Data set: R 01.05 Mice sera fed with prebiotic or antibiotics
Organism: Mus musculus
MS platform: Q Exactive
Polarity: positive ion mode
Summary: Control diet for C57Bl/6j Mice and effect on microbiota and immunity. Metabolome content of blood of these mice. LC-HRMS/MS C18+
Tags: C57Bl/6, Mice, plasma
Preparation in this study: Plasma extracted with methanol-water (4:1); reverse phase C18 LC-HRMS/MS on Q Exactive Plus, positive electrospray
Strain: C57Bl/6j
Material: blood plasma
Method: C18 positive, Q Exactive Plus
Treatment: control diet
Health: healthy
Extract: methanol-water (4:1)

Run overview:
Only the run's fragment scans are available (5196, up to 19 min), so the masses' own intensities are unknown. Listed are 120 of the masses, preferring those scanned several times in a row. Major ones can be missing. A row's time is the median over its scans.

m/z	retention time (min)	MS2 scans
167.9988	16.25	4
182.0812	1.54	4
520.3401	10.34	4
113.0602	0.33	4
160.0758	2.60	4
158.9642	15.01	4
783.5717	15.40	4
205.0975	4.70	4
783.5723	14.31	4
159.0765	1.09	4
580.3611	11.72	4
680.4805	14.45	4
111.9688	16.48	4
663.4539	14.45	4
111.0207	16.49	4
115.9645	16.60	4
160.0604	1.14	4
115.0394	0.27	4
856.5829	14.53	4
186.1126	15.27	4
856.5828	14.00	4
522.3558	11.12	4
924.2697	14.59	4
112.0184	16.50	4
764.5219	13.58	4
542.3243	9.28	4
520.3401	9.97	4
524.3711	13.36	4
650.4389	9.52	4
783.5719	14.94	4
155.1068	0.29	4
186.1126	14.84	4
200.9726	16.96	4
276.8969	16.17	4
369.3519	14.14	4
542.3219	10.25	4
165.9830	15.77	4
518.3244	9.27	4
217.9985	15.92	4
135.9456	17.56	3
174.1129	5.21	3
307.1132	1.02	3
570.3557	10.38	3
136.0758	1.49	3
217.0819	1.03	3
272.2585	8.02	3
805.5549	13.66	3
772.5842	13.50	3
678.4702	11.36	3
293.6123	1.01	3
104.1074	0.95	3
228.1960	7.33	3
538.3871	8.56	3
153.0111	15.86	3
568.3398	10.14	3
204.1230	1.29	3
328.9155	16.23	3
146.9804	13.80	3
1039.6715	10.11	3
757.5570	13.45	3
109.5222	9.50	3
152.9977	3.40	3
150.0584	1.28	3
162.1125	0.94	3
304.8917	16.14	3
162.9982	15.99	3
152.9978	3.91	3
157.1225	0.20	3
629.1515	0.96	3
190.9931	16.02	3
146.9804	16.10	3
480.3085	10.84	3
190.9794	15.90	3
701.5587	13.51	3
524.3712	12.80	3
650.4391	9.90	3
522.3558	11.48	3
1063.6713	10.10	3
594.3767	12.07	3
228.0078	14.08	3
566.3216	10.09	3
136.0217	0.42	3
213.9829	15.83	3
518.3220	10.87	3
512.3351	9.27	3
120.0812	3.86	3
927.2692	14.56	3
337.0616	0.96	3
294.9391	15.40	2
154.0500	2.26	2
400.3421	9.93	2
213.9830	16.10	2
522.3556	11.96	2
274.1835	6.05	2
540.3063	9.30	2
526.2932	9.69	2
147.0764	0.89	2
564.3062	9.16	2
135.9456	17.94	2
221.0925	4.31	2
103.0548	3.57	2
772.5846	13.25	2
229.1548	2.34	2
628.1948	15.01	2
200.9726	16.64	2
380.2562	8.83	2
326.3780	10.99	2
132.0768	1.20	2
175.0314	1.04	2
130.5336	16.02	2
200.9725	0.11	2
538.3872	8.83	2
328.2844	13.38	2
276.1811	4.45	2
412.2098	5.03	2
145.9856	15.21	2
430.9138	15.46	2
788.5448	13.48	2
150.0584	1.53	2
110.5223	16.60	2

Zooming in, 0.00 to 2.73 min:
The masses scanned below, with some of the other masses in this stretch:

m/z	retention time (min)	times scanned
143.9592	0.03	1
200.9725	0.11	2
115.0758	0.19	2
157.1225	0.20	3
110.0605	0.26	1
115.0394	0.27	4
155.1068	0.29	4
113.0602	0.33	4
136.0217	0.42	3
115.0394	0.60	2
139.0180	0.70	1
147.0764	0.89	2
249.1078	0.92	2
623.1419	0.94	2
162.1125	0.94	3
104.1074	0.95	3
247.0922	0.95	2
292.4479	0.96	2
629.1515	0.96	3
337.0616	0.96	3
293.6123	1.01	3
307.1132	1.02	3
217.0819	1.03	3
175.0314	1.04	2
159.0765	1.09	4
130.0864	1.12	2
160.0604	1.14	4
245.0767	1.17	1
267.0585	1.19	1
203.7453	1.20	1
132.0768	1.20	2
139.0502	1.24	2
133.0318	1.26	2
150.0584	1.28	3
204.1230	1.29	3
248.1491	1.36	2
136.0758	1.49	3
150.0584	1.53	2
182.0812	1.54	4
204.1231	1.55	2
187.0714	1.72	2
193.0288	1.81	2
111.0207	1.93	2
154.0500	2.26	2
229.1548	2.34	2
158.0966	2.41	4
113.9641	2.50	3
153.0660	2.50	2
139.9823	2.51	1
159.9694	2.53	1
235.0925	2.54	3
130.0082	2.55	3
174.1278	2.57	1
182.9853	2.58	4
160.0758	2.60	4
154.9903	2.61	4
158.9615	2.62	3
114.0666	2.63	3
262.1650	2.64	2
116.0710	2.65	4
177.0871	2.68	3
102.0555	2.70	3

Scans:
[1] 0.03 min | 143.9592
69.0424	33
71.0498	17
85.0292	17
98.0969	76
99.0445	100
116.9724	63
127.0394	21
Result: Unassigned.

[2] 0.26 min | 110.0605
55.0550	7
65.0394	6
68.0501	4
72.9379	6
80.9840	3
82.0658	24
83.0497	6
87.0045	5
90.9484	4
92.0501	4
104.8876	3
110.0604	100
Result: Likely formula C6H7NO ([M+H]+, ion C6H8NO+).
Peaks: m/z 110.0604 C6H8NO+ precursor; m/z 92.0501 C6H6N+ loss of H2O; m/z 83.0497 C5H7O+ loss of HCN; m/z 82.0658 C5H8N+ loss of CO; m/z 68.0501 C4H6N+ loss of C2H2O; m/z 65.0394 C5H5+ loss of CH3NO; m/z 55.0550 C4H7+ loss of C2HNO

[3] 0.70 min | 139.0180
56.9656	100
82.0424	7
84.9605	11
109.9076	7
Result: Likely inorganic or metal-containing ion.

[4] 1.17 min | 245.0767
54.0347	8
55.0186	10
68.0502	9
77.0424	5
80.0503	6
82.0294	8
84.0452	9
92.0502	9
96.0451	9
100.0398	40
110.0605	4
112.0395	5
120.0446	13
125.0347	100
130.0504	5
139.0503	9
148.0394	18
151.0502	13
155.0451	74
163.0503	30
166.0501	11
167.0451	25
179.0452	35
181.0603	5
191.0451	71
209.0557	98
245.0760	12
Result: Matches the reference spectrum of Pseudouridine. Formula C9H12N2O6, ion [M+H]+, structure OCC1OC(c2cnc(O)nc2O)C(O)C1O. No standard was run, so an isomer is possible.
Peaks: m/z 245.0760 C9H13N2O6+ precursor; m/z 191.0451 C9H7N2O3+ loss of 3 H2O; m/z 179.0452 C8H7N2O3+; m/z 167.0451 C7H7N2O3+ loss of C2H6O3; m/z 166.0501 C8H8NO3+ loss of CH5NO3; m/z 163.0503 C8H7N2O2+; m/z 155.0451 C6H7N2O3+ loss of C3H6O3; m/z 151.0502 C7H7N2O2+ loss of C2H6O4; m/z 148.0394 C8H6NO2+; m/z 139.0503 C6H7N2O2+; m/z 125.0347 C5H5N2O2+; m/z 120.0446 C7H6NO+; m/z 112.0395 C5H6NO2+; m/z 110.0605 C6H8NO+; m/z 100.0398 C4H6NO2+; m/z 96.0451 C5H6NO+; m/z 92.0502 C6H6N+; m/z 84.0452 C4H6NO+; m/z 82.0294 C4H4NO+; m/z 80.0503 C5H6N+; m/z 55.0186 C3H3O+

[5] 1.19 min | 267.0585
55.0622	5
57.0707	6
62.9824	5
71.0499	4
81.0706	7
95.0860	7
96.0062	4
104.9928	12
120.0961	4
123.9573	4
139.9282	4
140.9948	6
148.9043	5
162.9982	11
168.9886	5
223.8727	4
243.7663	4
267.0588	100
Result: Comes out with scan 4, and together they fit one molecule, C9H12N2O6, as [M+H]+ there and [M+Na]+ here. Tentatively Pseudouridine, O=c1[nH]cc(C2OC(CO)C(O)C2O)c(=O)[nH]1 (C9H12N2O6, [M+Na]+). This ion alone may not settle the call.
Peaks: m/z 267.0588 C9H12N2NaO6+ precursor; m/z 96.0062 C2H3NNaO2+; m/z 95.0860 C7H11+; m/z 81.0706 C6H9+; m/z 71.0499 C4H7O+; m/z 57.0707 C4H9+

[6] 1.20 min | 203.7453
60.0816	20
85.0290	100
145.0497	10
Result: No confident match or formula.

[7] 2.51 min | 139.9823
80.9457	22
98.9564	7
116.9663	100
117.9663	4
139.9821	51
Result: Likely inorganic or metal-containing ion. A better scan would help confirm this.

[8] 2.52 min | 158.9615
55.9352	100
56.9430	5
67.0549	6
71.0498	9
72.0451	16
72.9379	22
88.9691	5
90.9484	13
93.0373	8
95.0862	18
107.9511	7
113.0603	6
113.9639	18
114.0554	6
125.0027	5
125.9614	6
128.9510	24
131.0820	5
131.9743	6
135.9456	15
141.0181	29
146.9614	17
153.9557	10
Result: Likely salt cluster ion.

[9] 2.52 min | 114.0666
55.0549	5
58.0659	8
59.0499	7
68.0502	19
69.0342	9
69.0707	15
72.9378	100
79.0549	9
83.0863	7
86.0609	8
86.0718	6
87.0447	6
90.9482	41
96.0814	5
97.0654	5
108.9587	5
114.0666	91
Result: Tentative composition C4H8N3O+.

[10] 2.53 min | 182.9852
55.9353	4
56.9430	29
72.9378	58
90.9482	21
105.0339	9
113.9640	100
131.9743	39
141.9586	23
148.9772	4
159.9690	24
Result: Likely inorganic or metal-containing ion.

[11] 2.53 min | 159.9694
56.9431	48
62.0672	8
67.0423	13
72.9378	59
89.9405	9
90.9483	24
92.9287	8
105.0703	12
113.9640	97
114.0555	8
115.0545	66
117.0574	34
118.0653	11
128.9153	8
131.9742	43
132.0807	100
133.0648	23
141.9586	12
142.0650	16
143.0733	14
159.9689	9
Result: Likely iron adduct ion: FeC3H6NO3+.

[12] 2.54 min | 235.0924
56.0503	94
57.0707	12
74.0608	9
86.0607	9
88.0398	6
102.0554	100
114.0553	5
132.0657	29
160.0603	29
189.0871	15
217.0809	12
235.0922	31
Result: [M+H]+ of C8H14N2O6, probably Ethylenediaminetriacetic acid, O=C(O)CNCCN(CC(=O)O)CC(=O)O.
Peaks: m/z 235.0922 C8H15N2O6+ precursor; m/z 189.0871 C7H13N2O4+ loss of CH2O2; m/z 160.0603 C6H10NO4+ loss of C2H5NO2; m/z 132.0657 C5H10NO3+; m/z 114.0553 C5H8NO2+; m/z 102.0554 C4H8NO2+; m/z 88.0398 C3H6NO2+; m/z 86.0607 C4H8NO+; m/z 74.0608 C3H8NO+; m/z 57.0707 C4H9+; m/z 56.0503 C3H6N+
Possible structures for C8H14N2O6 [M+H]+ (probability): 0.70 Ethylenediaminetriacetic acid, O=C(O)CNCCN(CC(=O)O)CC(=O)O; 0.30 other

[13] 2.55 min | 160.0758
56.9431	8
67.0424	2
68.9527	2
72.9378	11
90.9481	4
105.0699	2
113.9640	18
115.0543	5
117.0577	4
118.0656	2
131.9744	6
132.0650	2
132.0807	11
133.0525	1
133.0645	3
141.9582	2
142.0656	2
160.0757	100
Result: Composition C10H10NO+; not identified further. A better scan would help confirm this.

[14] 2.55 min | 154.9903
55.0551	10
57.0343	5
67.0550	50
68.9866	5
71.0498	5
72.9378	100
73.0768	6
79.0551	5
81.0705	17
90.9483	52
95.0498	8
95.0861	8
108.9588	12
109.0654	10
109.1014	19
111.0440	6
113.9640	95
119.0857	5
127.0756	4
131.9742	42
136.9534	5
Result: Likely iron adduct ion: FeC4H7N2O+.

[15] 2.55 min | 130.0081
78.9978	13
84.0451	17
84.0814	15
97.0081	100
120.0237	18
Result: Likely aluminium adduct ion: AlC3H5NO3+.

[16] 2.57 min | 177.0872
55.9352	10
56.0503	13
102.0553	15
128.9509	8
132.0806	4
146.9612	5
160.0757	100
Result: Composition C6H13N2O4+; not identified further. Much of the strong signal is not assigned to this ion.

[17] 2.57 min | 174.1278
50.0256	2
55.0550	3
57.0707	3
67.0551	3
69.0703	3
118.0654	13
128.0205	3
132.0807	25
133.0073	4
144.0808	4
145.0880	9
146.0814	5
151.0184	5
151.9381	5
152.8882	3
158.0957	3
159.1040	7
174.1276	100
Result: [M+H]+ of C12H15N, probably 2,2,4-Trimethyl-1,2-dihydroquinoline, CC1=CC(C)(C)Nc2ccccc21. A better scan would help confirm this.
Peaks: m/z 174.1276 C12H16N+ precursor; m/z 144.0808 C10H10N+ loss of C2H6; m/z 132.0807 C9H10N+ loss of C3H6; m/z 118.0654 C8H8N+ loss of C4H8; m/z 69.0703 C5H9+; m/z 67.0551 C5H7+; m/z 57.0707 C4H9+; m/z 55.0550 C4H7+
Possible structures for C12H15N [M+H]+ (probability): 0.82 2,2,4-Trimethyl-1,2-dihydroquinoline, CC1=CC(C)(C)Nc2ccccc21; 0.18 other

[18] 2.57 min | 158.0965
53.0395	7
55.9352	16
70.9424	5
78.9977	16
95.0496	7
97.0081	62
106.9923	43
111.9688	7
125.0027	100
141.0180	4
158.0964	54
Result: By mass alone: 53.0395 C4H5+.

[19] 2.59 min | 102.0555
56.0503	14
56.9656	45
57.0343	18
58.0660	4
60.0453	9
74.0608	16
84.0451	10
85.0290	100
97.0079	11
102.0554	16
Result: Likely formula C4H7NO2 ([M+H]+, ion C4H8NO2+).
Peaks: m/z 102.0554 C4H8NO2+ precursor; m/z 85.0290 C4H5O2+ loss of NH3; m/z 84.0451 C4H6NO+ loss of H2O; m/z 74.0608 C3H8NO+ loss of CO; m/z 60.0453 C2H6NO+ loss of C2H2O; m/z 58.0660 C3H8N+ loss of CO2; m/z 57.0343 C3H5O+ loss of CH3NO; m/z 56.0503 C3H6N+ loss of CH2O2
Possible structures for C4H7NO2 [M+H]+ (probability): 0.27 Acetoacetamide, CC(=O)CC(N)=O; 0.73 other

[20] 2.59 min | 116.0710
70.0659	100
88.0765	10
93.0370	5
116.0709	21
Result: Tentatively Proline, O=C(O)C1CCCN1 (C5H9NO2, [M+H]+).
Peaks: m/z 116.0709 C5H10NO2+ precursor; m/z 88.0765 C4H10NO+ loss of CO; m/z 70.0659 C4H8N+ loss of CH2O2
Possible structures for C5H9NO2 [M+H]+ (probability): 0.64 Proline, O=C(O)C1CCCN1; 0.36 other

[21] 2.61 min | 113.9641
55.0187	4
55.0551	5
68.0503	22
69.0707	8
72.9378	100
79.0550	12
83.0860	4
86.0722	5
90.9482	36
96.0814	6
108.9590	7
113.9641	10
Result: Likely iron adduct ion: FeC2H4NO+.

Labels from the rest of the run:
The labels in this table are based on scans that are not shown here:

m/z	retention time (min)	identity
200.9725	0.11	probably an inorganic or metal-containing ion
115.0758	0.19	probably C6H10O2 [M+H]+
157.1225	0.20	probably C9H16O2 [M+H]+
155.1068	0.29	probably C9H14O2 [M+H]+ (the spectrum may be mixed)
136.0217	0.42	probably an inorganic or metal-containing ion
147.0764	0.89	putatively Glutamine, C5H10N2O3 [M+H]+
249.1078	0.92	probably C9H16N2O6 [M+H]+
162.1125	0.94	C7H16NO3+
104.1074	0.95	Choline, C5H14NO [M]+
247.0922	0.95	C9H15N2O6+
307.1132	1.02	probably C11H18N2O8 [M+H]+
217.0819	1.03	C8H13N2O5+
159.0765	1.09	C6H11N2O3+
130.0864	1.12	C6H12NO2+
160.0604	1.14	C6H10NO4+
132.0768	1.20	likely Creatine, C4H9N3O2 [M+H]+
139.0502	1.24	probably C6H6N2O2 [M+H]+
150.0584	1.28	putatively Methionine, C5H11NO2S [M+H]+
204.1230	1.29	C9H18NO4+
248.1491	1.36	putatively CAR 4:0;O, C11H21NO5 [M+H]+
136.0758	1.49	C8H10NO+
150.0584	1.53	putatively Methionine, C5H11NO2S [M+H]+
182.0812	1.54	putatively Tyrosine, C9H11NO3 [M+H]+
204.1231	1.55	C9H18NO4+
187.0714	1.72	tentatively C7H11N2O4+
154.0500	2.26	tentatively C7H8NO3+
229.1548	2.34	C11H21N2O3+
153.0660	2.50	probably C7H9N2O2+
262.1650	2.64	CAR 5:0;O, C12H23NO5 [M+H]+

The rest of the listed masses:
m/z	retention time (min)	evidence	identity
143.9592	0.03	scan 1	unknown
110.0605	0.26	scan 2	probably C6H7NO [M+H]+
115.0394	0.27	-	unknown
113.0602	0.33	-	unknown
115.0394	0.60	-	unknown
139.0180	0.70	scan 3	probably an inorganic or metal-containing ion
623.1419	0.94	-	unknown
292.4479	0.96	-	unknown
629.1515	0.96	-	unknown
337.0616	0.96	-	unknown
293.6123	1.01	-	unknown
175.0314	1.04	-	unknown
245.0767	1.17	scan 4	putatively Pseudouridine, C9H12N2O6 [M+H]+
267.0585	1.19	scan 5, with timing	probably [M+Na]+ of the molecule that gives 245.0767 (putatively Pseudouridine)
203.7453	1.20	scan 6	unknown
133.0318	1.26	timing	probably [M+H-NH3]+ of the molecule that gives 150.0584 (putatively Methionine)
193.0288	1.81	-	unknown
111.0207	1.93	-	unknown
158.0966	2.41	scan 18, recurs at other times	unknown (perhaps background, or a peak's tail)
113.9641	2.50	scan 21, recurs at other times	probably an iron adduct ion (perhaps background, or a peak's tail)
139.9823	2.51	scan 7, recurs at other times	probably an inorganic or metal-containing ion (perhaps background, or a peak's tail)
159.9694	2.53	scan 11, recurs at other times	probably an iron adduct ion (perhaps background, or a peak's tail)
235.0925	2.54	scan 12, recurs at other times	likely Ethylenediaminetriacetic acid, C8H14N2O6 [M+H]+ (perhaps background, or a peak's tail)
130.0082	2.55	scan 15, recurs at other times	probably an aluminium adduct ion (perhaps background, or a peak's tail)
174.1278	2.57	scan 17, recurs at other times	likely 2,2,4-Trimethyl-1,2-dihydroquinoline, C12H15N [M+H]+, usually a lab contaminant (perhaps background, or a peak's tail)
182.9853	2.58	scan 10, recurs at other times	probably an inorganic or metal-containing ion (perhaps background, or a peak's tail)
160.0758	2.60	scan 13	probably C10H10NO+
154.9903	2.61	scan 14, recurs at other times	probably an iron adduct ion (perhaps background, or a peak's tail)
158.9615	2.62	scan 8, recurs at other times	probably a salt cluster ion (perhaps background, or a peak's tail)
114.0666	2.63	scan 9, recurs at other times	tentatively C4H8N3O+ (perhaps background, or a peak's tail)
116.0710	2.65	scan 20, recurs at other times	tentatively Proline, C5H9NO2 [M+H]+ (perhaps background, or a peak's tail)
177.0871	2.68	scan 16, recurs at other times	probably C6H13N2O4+ (the spectrum may be mixed) (perhaps background, or a peak's tail)
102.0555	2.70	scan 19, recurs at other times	probably C4H7NO2 [M+H]+ (perhaps background, or a peak's tail)

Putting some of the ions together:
- At 1.17 min, 2 masses probably come from one molecule, putatively Pseudouridine (C9H12N2O6): 245.0767 [M+H]+ and 267.0585 [M+Na]+.
- At 1.28 min, 2 masses probably come from one molecule, putatively Methionine (C5H11NO2S): 150.0584 [M+H]+ and 133.0318 [M+H-NH3]+.